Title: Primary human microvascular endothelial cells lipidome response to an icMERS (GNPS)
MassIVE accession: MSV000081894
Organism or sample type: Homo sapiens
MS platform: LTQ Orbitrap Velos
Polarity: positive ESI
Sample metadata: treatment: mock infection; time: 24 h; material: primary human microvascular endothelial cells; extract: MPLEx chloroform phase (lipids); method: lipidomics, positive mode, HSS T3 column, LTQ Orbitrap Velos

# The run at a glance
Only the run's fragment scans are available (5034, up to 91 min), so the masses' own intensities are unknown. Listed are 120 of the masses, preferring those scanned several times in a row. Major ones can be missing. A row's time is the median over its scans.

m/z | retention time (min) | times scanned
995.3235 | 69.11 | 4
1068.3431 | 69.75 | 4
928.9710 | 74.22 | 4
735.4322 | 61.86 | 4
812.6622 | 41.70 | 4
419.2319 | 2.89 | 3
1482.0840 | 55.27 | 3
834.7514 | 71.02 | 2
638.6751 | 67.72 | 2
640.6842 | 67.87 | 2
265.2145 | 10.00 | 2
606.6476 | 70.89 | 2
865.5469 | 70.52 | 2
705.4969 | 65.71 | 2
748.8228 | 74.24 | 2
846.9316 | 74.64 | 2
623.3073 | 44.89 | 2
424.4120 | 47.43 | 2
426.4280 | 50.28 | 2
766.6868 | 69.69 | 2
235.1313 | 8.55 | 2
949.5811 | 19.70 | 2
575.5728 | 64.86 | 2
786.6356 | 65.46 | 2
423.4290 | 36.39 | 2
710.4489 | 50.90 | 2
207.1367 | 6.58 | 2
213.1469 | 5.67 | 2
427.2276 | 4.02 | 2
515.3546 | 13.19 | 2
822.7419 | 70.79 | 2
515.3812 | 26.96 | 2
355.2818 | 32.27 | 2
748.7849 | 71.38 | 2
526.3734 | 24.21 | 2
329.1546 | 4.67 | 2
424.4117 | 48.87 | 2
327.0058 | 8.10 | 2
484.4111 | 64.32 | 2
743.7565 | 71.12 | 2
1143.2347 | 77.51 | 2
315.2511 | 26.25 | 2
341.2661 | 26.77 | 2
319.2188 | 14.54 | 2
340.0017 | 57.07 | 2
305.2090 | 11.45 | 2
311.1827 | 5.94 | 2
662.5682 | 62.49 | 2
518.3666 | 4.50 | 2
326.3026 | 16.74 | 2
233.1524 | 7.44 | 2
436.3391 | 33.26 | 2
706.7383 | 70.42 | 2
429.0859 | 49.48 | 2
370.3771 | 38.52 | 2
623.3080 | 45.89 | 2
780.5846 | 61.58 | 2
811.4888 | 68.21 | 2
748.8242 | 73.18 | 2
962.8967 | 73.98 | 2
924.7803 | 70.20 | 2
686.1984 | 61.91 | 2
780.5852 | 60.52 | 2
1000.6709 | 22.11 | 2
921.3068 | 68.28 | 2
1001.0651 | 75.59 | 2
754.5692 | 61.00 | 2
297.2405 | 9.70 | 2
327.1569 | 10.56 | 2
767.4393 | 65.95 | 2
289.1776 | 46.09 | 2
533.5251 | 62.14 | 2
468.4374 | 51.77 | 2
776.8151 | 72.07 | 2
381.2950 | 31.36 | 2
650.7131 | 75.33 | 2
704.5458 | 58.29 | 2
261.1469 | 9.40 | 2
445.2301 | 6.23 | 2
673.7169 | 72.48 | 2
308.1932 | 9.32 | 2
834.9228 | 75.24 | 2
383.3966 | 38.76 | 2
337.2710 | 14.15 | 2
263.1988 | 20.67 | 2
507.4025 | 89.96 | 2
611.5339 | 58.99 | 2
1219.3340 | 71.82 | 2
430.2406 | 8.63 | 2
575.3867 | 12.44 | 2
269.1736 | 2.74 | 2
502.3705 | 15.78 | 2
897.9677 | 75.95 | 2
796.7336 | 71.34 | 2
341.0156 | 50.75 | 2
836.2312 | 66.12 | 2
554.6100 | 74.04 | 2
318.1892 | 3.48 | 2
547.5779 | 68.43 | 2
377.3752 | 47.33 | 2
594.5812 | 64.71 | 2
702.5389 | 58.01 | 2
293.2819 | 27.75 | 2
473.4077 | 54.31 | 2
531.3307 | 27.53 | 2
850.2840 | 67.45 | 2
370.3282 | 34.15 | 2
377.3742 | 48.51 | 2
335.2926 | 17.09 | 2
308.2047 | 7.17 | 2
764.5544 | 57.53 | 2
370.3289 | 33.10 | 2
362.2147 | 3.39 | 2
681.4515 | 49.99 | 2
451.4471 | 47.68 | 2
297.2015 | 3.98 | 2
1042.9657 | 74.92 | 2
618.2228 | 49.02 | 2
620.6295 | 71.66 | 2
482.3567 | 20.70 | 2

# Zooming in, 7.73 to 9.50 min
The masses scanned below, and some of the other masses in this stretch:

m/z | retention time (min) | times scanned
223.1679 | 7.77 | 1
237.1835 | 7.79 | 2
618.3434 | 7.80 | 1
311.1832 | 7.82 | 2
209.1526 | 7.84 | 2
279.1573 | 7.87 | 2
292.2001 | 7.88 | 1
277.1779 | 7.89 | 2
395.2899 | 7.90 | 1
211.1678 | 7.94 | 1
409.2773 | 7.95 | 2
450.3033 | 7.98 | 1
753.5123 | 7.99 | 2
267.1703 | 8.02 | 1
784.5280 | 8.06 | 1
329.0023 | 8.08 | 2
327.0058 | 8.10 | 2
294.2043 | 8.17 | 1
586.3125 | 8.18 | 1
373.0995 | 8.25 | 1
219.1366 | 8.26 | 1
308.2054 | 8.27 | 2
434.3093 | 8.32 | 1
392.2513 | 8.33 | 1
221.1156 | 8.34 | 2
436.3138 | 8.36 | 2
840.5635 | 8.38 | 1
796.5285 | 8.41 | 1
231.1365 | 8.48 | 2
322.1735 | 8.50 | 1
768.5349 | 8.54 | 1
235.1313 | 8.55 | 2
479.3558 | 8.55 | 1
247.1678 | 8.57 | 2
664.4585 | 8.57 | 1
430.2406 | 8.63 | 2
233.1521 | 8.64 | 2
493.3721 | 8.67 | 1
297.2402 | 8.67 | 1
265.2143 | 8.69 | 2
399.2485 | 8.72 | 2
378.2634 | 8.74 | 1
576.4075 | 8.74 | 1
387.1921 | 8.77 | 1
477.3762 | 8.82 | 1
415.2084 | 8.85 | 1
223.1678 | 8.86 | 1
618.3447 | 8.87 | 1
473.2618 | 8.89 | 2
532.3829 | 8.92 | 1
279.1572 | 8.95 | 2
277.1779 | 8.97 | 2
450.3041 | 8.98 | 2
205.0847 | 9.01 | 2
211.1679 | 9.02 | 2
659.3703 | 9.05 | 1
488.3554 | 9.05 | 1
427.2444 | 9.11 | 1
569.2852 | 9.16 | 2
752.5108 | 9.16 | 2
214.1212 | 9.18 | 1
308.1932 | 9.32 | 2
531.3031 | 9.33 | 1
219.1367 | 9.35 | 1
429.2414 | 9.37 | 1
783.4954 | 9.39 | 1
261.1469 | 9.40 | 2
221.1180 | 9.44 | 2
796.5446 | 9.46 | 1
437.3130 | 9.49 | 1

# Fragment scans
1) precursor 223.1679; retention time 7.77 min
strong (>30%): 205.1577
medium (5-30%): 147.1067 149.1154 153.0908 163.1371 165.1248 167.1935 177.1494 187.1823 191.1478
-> Composition C14H23O2+; not identified further. Estimated probability 0.94.
Possible structures for C14H22O2 [M+H]+ (probability): 1-[2-(1-hydroxycyclohexyl)ethynyl]cyclohexan-1-ol, OC1(C#CC2(O)CCCCC2)CCCCC1, p=0.24; CCCCC1=C2CCC(C)(C)OC2CC1=O, p=0.11; CC(C)(C)C1CCC2(CC1)OC1CC1C2=O, p=0.03; something else, p=0.62
Assigned peaks: m/z 153.0908 C9H13O2+ (loss of C5H10); m/z 205.1577 C14H21O+ (loss of H2O)

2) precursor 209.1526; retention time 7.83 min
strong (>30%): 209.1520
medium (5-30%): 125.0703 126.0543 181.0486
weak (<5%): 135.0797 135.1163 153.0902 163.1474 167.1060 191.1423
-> Ion C13H21O2+, likely [M+H]+ of C13H20O2; structure open.

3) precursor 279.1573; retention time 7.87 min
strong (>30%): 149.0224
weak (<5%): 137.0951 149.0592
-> Ion C16H23O4+, likely [M+H]+ of C16H22O4; structure open. Estimated probability 0.97. Class: Benzene and substituted derivatives.
Assigned peaks: m/z 137.0951 C9H13O+ (loss of C7H10O3); m/z 149.0224 C8H5O3+ (loss of C8H18O)

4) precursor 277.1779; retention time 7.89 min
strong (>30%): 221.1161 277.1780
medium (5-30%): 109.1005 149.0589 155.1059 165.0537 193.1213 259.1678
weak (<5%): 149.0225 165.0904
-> Composition C17H25O3+; not identified further. Estimated probability 1.00.
Assigned peaks: m/z 109.1005 C8H13+ (loss of C9H12O3); m/z 149.0589 C9H9O2+ (loss of C8H16O); m/z 155.1059 C9H15O2+ (loss of C8H10O); m/z 165.0537 C9H9O3+ (loss of C8H16); m/z 193.1213 C12H17O2+ (loss of C5H8O); m/z 221.1161 C13H17O3+ (loss of C4H8); m/z 259.1678 C17H23O2+ (loss of H2O); m/z 277.1780 C17H25O3+ (precursor)

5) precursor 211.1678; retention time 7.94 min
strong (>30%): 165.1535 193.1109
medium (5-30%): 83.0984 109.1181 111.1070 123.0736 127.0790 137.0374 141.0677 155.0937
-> Composition C13H23O2+; not identified further. This scan alone may not settle the call. Much of the strong signal is not assigned to this ion.

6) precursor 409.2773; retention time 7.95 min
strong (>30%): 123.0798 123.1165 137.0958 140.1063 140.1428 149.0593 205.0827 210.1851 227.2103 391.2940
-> By mass alone: 140.1428 C9H18N+, 140.1063 C8H14NO+, 137.0958 C9H13O+, 123.1165 C9H15+, 123.0798 C8H11O+. No formula scored well. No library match.

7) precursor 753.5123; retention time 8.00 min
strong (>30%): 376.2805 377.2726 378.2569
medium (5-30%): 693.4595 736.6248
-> Ranked ion formulas (unconfirmed): C39H79O9P2+, score 0.09. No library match.

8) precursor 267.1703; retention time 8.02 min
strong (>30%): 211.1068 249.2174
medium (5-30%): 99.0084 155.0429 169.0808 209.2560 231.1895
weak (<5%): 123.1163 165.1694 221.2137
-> Ion formula probably C12H28O4P+. Much of the strong signal is not assigned to this ion.

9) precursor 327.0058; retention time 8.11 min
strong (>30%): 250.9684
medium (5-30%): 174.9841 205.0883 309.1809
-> Likely inorganic or metal-containing ion. Estimated probability 0.80.

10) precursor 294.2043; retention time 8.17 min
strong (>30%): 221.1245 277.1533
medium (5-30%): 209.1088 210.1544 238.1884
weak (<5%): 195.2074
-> Ion formula probably C17H28NO3+.

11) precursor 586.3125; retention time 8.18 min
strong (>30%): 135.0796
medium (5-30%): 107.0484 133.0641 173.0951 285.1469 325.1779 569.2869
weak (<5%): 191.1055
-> Tentatively CC(C)(c1ccc(O)cc1)c1ccc(OCC(O)COc2ccc(C(C)(C)c3ccc(OCC4CO4)cc3)cc2)cc1 or a related isomer (C36H40O6, [M+NH4]+). Estimated probability 0.50.
Possible structures for C36H40O6 [M+NH4]+ (probability): CC(C)(c1ccc(O)cc1)c1ccc(OCC(O)COc2ccc(C(C)(C)c3ccc(OCC4CO4)cc3)cc2)cc1, p=0.39; CC1(C)c2ccc(cc2)OCC(O)COc2ccc(cc2)C(C)(C)c2ccc(cc2)OCC(O)COc2ccc1cc2, p=0.32; something else, p=0.29
Assigned peaks: m/z 107.0484 C7H7O+; m/z 133.0641 C9H9O+; m/z 135.0796 C9H11O+; m/z 173.0951 C12H13O+; m/z 191.1055 C12H15O2+; m/z 285.1469 C18H21O3+; m/z 325.1779 C21H25O3+; m/z 569.2869 C36H41O6+ (loss of NH3)

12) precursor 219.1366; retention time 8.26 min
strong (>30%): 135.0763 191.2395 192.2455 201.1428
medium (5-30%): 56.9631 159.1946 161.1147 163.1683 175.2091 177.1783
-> Composition C14H19O2+; not identified further. This scan alone may not settle the call. Much of the strong signal is not assigned to this ion.

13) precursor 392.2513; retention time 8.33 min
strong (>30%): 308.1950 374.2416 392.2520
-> Ion C21H34N3O4+, likely [M+H]+ of C21H33N3O4; structure open. Estimated probability 0.99. Class: Benzene and substituted derivatives.
Possible structures for C21H33N3O4 [M+H]+ (probability): CC(C)(C)C(=O)Nc1cc(NC(=O)C(C)(C)C)c(O)c(NC(=O)C(C)(C)C)c1 (in silico), p=0.04; CC(C)CC(=O)Nc1cc(NC(=O)CC(C)C)c(O)c(NC(=O)CC(C)C)c1 (in silico), p=0.04; CCCCC(=O)Nc1cc(NC(=O)CCCC)c(O)c(NC(=O)CCCC)c1 (in silico), p=0.03; something else, p=0.89
Assigned peaks: m/z 308.1950 C16H26N3O3+ (loss of C5H8O); m/z 374.2416 C21H32N3O3+ (loss of H2O); m/z 392.2520 C21H34N3O4+ (precursor)

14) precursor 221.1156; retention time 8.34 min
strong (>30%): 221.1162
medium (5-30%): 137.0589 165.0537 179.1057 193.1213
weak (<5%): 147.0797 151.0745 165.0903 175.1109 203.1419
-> Composition C13H17O3+; not identified further. Estimated probability 1.00.
Assigned peaks: m/z 137.0589 C8H9O2+ (loss of C5H8O); m/z 147.0797 C10H11O+ (loss of C3H6O2); m/z 151.0745 C9H11O2+ (loss of C4H6O); m/z 165.0537 C9H9O3+ (loss of C4H8); m/z 165.0903 C10H13O2+ (loss of C3H4O); m/z 175.1109 C12H15O+ (loss of CH2O2); m/z 179.1057 C11H15O2+ (loss of C2H2O); m/z 193.1213 C12H17O2+ (loss of CO); m/z 221.1162 C13H17O3+ (precursor)

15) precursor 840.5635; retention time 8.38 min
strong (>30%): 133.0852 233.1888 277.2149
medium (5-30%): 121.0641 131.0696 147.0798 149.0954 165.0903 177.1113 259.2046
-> Ion C42H82NO15+, likely [M+NH4]+ of C42H78O15; structure open. Estimated probability 0.90.
Possible structures for C42H78O15 [M+NH4]+ (probability): Triton X-100.14, CC(C)(C)CC(C)(C)c1ccc(OCCOCCOCCOCCOCCOCCOCCOCCOCCOCCOCCOCCOCCOCCO)cc1, p=0.45; CCCCCCCCc1ccc(OCCOCCOCCOCCOCCOCCOCCOCCOCCOCCOCCOCCOCCOCCO)cc1, p=0.15; something else, p=0.40
Assigned peaks: m/z 121.0641 C8H9O+; m/z 131.0696 C6H11O3+; m/z 133.0852 C6H13O3+; m/z 147.0798 C10H11O+; m/z 149.0954 C10H13O+; m/z 165.0903 C10H13O2+; m/z 177.1113 C8H17O4+; m/z 233.1888 C16H25O+; m/z 259.2046 C18H27O+; m/z 277.2149 C18H29O2+

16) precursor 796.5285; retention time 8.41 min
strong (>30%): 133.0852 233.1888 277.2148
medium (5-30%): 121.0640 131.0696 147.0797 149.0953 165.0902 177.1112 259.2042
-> By mass alone: 149.0953 C10H13O+, 133.0852 C6H13O3+, 131.0696 C6H11O3+, 121.0640 C8H9O+. Commonly read as 133.0852 (polyethylene glycol unit), though other structures fit. No formula scored well. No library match.

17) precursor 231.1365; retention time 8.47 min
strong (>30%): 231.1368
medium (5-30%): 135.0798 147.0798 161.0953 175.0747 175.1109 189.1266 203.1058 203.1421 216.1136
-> Composition C15H19O2+; not identified further. This scan alone may not settle the call. Estimated probability 0.98.
Assigned peaks: m/z 135.0798 C9H11O+ (loss of C6H8O); m/z 147.0798 C10H11O+ (loss of C5H8O); m/z 161.0953 C11H13O+ (loss of C4H6O); m/z 175.0747 C11H11O2+ (loss of C4H8); m/z 175.1109 C12H15O+ (loss of C3H4O); m/z 189.1266 C13H17O+ (loss of C2H2O); m/z 203.1058 C13H15O2+ (loss of C2H4); m/z 203.1421 C14H19O+ (loss of CO); m/z 216.1136 C14H16O2+•; m/z 231.1368 C15H19O2+ (precursor)

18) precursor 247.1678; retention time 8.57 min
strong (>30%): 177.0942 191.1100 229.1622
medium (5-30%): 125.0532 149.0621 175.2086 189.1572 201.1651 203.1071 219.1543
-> Composition C16H23O2+; not identified further. This scan alone may not settle the call. Much of the strong signal is not assigned to this ion.

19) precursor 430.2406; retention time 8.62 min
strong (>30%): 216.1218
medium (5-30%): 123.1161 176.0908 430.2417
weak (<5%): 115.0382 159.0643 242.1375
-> Composition C21H36NO8+; not identified further. Estimated probability 0.99. Class: Carboxylic acids and derivatives.
Assigned peaks: m/z 123.1161 C9H15+; m/z 159.0643 C7H11O4+; m/z 176.0908 C7H14NO4+; m/z 216.1218 C10H18NO4+; m/z 242.1375 C12H20NO4+ (loss of C9H16O4); m/z 430.2417 C21H36NO8+ (precursor)

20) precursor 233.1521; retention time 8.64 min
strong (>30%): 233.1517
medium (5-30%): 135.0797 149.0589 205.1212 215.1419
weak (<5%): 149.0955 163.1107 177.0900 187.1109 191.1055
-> Composition C15H21O2+; not identified further. Estimated probability 1.00.
Assigned peaks: m/z 135.0797 C9H11O+ (loss of C6H10O); m/z 149.0589 C9H9O2+ (loss of C6H12); m/z 149.0955 C10H13O+ (loss of C5H8O); m/z 163.1107 C11H15O+ (loss of C4H6O); m/z 177.0900 C11H13O2+ (loss of C4H8); m/z 187.1109 C13H15O+ (loss of C2H6O); m/z 191.1055 C12H15O2+ (loss of C3H6); m/z 205.1212 C13H17O2+ (loss of C2H4); m/z 215.1419 C15H19O+ (loss of H2O); m/z 233.1517 C15H21O2+ (precursor)

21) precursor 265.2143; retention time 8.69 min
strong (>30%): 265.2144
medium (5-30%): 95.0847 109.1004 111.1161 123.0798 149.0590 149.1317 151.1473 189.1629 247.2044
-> Composition C17H29O2+; not identified further. Estimated probability 1.00.
Assigned peaks: m/z 95.0847 C7H11+ (loss of C10H18O2); m/z 109.1004 C8H13+ (loss of C9H16O2); m/z 111.1161 C8H15+ (loss of C9H14O2); m/z 123.0798 C8H11O+ (loss of C9H18O); m/z 149.1317 C11H17+ (loss of C6H12O2); m/z 151.1473 C11H19+ (loss of C6H10O2); m/z 189.1629 C14H21+ (loss of C3H8O2); m/z 247.2044 C17H27O+ (loss of H2O); m/z 265.2144 C17H29O2+ (precursor)

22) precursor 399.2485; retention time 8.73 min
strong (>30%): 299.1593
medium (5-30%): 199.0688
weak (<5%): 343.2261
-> [M+H]+ of C18H39O7P, probably Tri(butoxyethyl)phosphate, CCCCOCCOP(=O)(OCCOCCCC)OCCOCCCC. Estimated probability 0.85. Class: Organic phosphoric acids and derivatives. This scan alone may not settle the call.
Possible structures for C18H39O7P [M+H]+ (probability): Tri(butoxyethyl)phosphate, CCCCOCCOP(=O)(OCCOCCCC)OCCOCCCC, p=0.85; something else, p=0.15
Assigned peaks: m/z 299.1593 C12H28O6P+ (loss of C6H12O)

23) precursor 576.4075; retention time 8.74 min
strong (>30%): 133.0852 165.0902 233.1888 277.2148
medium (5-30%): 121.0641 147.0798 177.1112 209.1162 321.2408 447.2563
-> Tentatively Anapoe-X-114, CC(C)(C)CC(C)(C)c1ccc(OCCOCCOCCOCCOCCOCCOCCOCCO)cc1 (C30H54O9, [M+NH4]+). Estimated probability 0.61. Class: Benzene and substituted derivatives.
Possible structures for C30H54O9 [M+NH4]+ (probability): Anapoe-X-114, CC(C)(C)CC(C)(C)c1ccc(OCCOCCOCCOCCOCCOCCOCCOCCO)cc1, p=0.61; something else, p=0.39
Assigned peaks: m/z 121.0641 C8H9O+; m/z 133.0852 C6H13O3+; m/z 147.0798 C10H11O+; m/z 165.0902 C10H13O2+; m/z 177.1112 C8H17O4+; m/z 209.1162 C12H17O3+; m/z 233.1888 C16H25O+; m/z 277.2148 C18H29O2+; m/z 447.2563 C22H39O9+ (loss of C8H19N)

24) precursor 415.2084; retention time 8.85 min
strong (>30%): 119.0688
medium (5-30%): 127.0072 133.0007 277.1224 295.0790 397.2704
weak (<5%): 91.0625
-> Ion formula probably C24H31O6+. This scan alone may not settle the call. Estimated probability 0.83.
Assigned peaks: m/z 119.0688 C5H11O3+

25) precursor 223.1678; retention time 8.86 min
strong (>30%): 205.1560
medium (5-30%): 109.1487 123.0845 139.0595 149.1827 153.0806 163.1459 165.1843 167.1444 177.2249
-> Ion formula probably C14H23O2+.

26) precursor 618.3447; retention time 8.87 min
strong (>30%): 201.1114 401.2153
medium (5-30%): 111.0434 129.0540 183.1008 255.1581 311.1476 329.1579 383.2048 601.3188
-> [M+NH4]+ of C30H48O12, probably (AA-BD)3 cyclic, O=C1CCCCC(=O)OCCCCOC(=O)CCCCC(=O)OCCCCOC(=O)CCCCC(=O)OCCCCO1. Estimated probability 0.82. Class: Carboxylic acids and derivatives.
Possible structures for C30H48O12 [M+NH4]+ (probability): (AA-BD)3 cyclic, O=C1CCCCC(=O)OCCCCOC(=O)CCCCC(=O)OCCCCOC(=O)CCCCC(=O)OCCCCO1, p=0.82; something else, p=0.18
Assigned peaks: m/z 111.0434 C6H7O2+; m/z 129.0540 C6H9O3+; m/z 183.1008 C10H15O3+; m/z 201.1114 C10H17O4+; m/z 255.1581 C14H23O4+; m/z 311.1476 C16H23O6+; m/z 329.1579 C16H25O7+; m/z 383.2048 C20H31O7+; m/z 401.2153 C20H33O8+; m/z 601.3188 C30H49O12+ (loss of NH3)

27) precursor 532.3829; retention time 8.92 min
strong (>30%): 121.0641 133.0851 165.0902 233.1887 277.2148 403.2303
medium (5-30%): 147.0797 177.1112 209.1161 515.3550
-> [M+NH4]+ of C28H50O8, probably CC(C)(C)CC(C)(C)c1ccc(OCCOCCOCCOCCOCCOCCOCCO)cc1. Estimated probability 0.74. Class: Benzene and substituted derivatives.
Possible structures for C28H50O8 [M+NH4]+ (probability): CC(C)(C)CC(C)(C)c1ccc(OCCOCCOCCOCCOCCOCCOCCO)cc1, p=0.74; something else, p=0.26
Assigned peaks: m/z 121.0641 C8H9O+; m/z 147.0797 C10H11O+; m/z 165.0902 C10H13O2+; m/z 209.1161 C12H17O3+; m/z 233.1887 C16H25O+; m/z 277.2148 C18H29O2+; m/z 403.2303 C20H35O8+ (loss of C8H19N); m/z 515.3550 C28H51O8+ (loss of NH3)

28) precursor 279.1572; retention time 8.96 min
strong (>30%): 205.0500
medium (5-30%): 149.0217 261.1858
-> Composition C16H23O4+; not identified further. Much of the strong signal is not assigned to this ion.

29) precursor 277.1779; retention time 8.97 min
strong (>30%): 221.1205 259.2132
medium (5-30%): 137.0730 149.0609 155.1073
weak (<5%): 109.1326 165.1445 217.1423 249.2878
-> Composition C17H25O3+; not identified further. This scan alone may not settle the call. Much of the strong signal is not assigned to this ion.

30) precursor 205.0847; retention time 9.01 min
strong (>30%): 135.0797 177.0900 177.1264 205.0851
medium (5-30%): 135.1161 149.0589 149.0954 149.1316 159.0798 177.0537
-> Ion formula probably C12H13O3+. Estimated probability 0.71.
Assigned peaks: m/z 135.0797 C9H11O+ (loss of C3H2O2); m/z 149.0589 C9H9O2+ (loss of C3H4O); m/z 149.0954 C10H13O+ (loss of C2O2); m/z 159.0798 C11H11O+ (loss of CH2O2); m/z 177.0537 C10H9O3+ (loss of C2H4); m/z 177.0900 C11H13O2+ (loss of CO); m/z 205.0851 C12H13O3+ (precursor)

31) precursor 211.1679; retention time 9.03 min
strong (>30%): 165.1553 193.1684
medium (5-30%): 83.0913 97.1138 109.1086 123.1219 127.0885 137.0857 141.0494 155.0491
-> Composition C13H23O2+; not identified further. This scan alone may not settle the call. Much of the strong signal is not assigned to this ion.

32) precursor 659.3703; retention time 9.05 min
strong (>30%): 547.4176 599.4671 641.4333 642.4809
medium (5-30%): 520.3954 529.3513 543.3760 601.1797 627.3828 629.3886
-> Ion formula probably C32H55N2O12+. Another ion of the same compound would help confirm this. Much of the strong signal is not assigned to this ion.

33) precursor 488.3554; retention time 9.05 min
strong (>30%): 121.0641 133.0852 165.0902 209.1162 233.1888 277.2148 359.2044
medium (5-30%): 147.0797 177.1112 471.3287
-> [M+NH4]+ of C26H46O7, probably CC(C)(C)CC(C)(C)c1ccc(OCCOCCOCCOCCOCCOCCO)cc1. Estimated probability 0.73. Class: Benzene and substituted derivatives.
Possible structures for C26H46O7 [M+NH4]+ (probability): CC(C)(C)CC(C)(C)c1ccc(OCCOCCOCCOCCOCCOCCO)cc1, p=0.73; something else, p=0.27
Assigned peaks: m/z 121.0641 C8H9O+; m/z 147.0797 C10H11O+; m/z 165.0902 C10H13O2+; m/z 209.1162 C12H17O3+; m/z 233.1888 C16H25O+; m/z 359.2044 C18H31O7+ (loss of C8H19N); m/z 471.3287 C26H47O7+ (loss of NH3)

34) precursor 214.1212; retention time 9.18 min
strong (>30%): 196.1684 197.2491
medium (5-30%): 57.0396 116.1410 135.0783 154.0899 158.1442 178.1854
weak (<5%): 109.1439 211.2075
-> Composition C14H16NO+; not identified further. This scan alone may not settle the call. Much of the strong signal is not assigned to this ion.

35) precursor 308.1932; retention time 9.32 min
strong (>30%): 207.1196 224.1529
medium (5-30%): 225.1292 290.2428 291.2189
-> Composition C16H26N3O3+; not identified further. This scan alone may not settle the call. Much of the strong signal is not assigned to this ion.

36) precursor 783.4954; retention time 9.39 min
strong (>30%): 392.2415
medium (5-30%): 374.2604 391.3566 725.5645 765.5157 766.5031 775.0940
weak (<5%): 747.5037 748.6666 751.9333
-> Ion formula probably C42H67N6O8+. Another ion of the same compound would help confirm this. Estimated probability 0.70.

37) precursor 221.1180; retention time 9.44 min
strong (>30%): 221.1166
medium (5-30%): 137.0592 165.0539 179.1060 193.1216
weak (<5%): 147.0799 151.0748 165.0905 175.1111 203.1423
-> Ion C13H17O3+, likely [M+H]+ of C13H16O3; structure open. Estimated probability 0.83.
Assigned peaks: m/z 137.0592 C8H9O2+ (loss of C5H8O); m/z 147.0799 C10H11O+ (loss of C3H6O2); m/z 151.0748 C9H11O2+ (loss of C4H6O); m/z 165.0539 C9H9O3+ (loss of C4H8); m/z 165.0905 C10H13O2+ (loss of C3H4O); m/z 175.1111 C12H15O+ (loss of CH2O2); m/z 179.1060 C11H15O2+ (loss of C2H2O); m/z 193.1216 C12H17O2+ (loss of CO); m/z 221.1166 C13H17O3+ (precursor)

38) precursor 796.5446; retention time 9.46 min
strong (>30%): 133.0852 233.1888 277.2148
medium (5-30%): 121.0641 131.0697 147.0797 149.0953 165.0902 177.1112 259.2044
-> By mass alone: 149.0953 C10H13O+, 133.0852 C6H13O3+, 131.0697 C6H11O3+, 121.0641 C8H9O+. Commonly read as 133.0852 (polyethylene glycol unit), though other structures fit. No formula scored well. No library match.

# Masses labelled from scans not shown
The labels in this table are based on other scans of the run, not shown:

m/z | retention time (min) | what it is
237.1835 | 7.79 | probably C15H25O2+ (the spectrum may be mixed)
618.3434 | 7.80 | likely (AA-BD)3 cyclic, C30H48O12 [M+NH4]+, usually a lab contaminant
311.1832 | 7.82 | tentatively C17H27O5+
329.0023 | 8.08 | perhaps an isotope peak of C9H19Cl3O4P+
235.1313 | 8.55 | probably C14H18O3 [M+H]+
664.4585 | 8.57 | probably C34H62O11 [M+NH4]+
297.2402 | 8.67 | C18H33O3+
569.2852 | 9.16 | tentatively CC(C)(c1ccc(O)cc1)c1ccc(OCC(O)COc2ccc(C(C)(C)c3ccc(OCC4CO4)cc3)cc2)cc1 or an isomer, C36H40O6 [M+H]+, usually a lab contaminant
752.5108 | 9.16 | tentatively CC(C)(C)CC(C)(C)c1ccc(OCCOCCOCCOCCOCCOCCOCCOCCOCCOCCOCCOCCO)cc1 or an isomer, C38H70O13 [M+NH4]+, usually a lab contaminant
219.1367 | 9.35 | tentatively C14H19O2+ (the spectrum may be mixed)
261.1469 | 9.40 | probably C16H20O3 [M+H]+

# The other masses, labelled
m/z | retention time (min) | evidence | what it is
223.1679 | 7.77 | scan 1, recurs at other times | C14H23O2+ (perhaps background, or a peak's tail)
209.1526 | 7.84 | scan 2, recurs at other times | probably C13H20O2 [M+H]+ (perhaps background, or a peak's tail)
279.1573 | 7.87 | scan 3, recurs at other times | probably C16H22O4 [M+H]+ (perhaps background, or a peak's tail)
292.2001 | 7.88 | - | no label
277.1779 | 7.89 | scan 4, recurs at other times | C17H25O3+ (perhaps background, or a peak's tail)
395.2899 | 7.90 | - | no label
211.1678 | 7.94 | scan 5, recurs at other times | probably C13H23O2+ (the spectrum may be mixed) (perhaps background, or a peak's tail)
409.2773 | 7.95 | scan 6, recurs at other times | no label (perhaps background, or a peak's tail)
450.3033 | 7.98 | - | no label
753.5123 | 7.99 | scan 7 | no label
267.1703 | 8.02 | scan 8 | tentatively C12H28O4P+ (the spectrum may be mixed)
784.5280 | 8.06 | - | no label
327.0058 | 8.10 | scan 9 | probably an inorganic or metal-containing ion
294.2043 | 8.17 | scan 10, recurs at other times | tentatively C17H28NO3+ (perhaps background, or a peak's tail)
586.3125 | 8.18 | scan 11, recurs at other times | tentatively CC(C)(c1ccc(O)cc1)c1ccc(OCC(O)COc2ccc(C(C)(C)c3ccc(OCC4CO4)cc3)cc2)cc1 or an isomer, C36H40O6 [M+NH4]+, usually a lab contaminant (perhaps background, or a peak's tail)
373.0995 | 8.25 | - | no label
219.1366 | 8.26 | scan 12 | probably C14H19O2+ (the spectrum may be mixed)
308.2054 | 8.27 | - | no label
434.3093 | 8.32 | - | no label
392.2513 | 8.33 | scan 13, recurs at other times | probably C21H33N3O4 [M+H]+ (perhaps background, or a peak's tail)
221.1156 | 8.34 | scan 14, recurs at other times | C13H17O3+ (perhaps background, or a peak's tail)
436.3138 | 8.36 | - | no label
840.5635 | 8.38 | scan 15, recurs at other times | probably C42H78O15 [M+NH4]+ (perhaps background, or a peak's tail)
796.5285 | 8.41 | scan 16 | no label
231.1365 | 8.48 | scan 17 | probably C15H19O2+
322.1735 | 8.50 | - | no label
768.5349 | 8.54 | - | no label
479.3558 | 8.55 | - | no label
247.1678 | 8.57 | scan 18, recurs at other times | probably C16H23O2+ (the spectrum may be mixed) (perhaps background, or a peak's tail)
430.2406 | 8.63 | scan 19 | C21H36NO8+
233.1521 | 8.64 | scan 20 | C15H21O2+
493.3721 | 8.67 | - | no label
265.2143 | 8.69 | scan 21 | C17H29O2+
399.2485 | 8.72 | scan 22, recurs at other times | likely Tri(butoxyethyl)phosphate, C18H39O7P [M+H]+, usually a lab contaminant (perhaps background, or a peak's tail)
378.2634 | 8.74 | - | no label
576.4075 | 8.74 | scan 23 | tentatively Anapoe-X-114, C30H54O9 [M+NH4]+, usually a lab contaminant
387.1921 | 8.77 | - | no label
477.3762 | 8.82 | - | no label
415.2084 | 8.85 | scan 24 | tentatively C24H31O6+
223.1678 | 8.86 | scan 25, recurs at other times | tentatively C14H23O2+ (perhaps background, or a peak's tail)
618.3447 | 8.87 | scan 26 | likely (AA-BD)3 cyclic, C30H48O12 [M+NH4]+, usually a lab contaminant
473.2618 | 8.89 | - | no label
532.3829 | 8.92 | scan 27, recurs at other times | likely CC(C)(C)CC(C)(C)c1ccc(OCCOCCOCCOCCOCCOCCOCCO)cc1, C28H50O8 [M+NH4]+, usually a lab contaminant (perhaps background, or a peak's tail)
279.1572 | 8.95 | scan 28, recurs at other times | probably C16H23O4+ (the spectrum may be mixed) (perhaps background, or a peak's tail)
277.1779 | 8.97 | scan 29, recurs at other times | probably C17H25O3+ (the spectrum may be mixed) (perhaps background, or a peak's tail)
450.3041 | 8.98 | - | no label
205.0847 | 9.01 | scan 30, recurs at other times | tentatively C12H13O3+ (perhaps background, or a peak's tail)
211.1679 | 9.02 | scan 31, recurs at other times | probably C13H23O2+ (the spectrum may be mixed) (perhaps background, or a peak's tail)
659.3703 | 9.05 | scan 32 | tentatively C32H55N2O12+ (the spectrum may be mixed)
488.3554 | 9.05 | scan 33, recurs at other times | likely CC(C)(C)CC(C)(C)c1ccc(OCCOCCOCCOCCOCCOCCO)cc1, C26H46O7 [M+NH4]+, usually a lab contaminant (perhaps background, or a peak's tail)
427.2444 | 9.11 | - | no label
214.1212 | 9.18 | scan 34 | probably C14H16NO+ (the spectrum may be mixed)
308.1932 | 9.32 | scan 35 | probably C16H26N3O3+ (the spectrum may be mixed)
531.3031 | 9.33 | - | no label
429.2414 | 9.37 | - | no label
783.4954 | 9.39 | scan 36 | tentatively C42H67N6O8+
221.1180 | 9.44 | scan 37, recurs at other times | probably C13H16O3 [M+H]+ (perhaps background, or a peak's tail)
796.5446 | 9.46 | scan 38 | no label
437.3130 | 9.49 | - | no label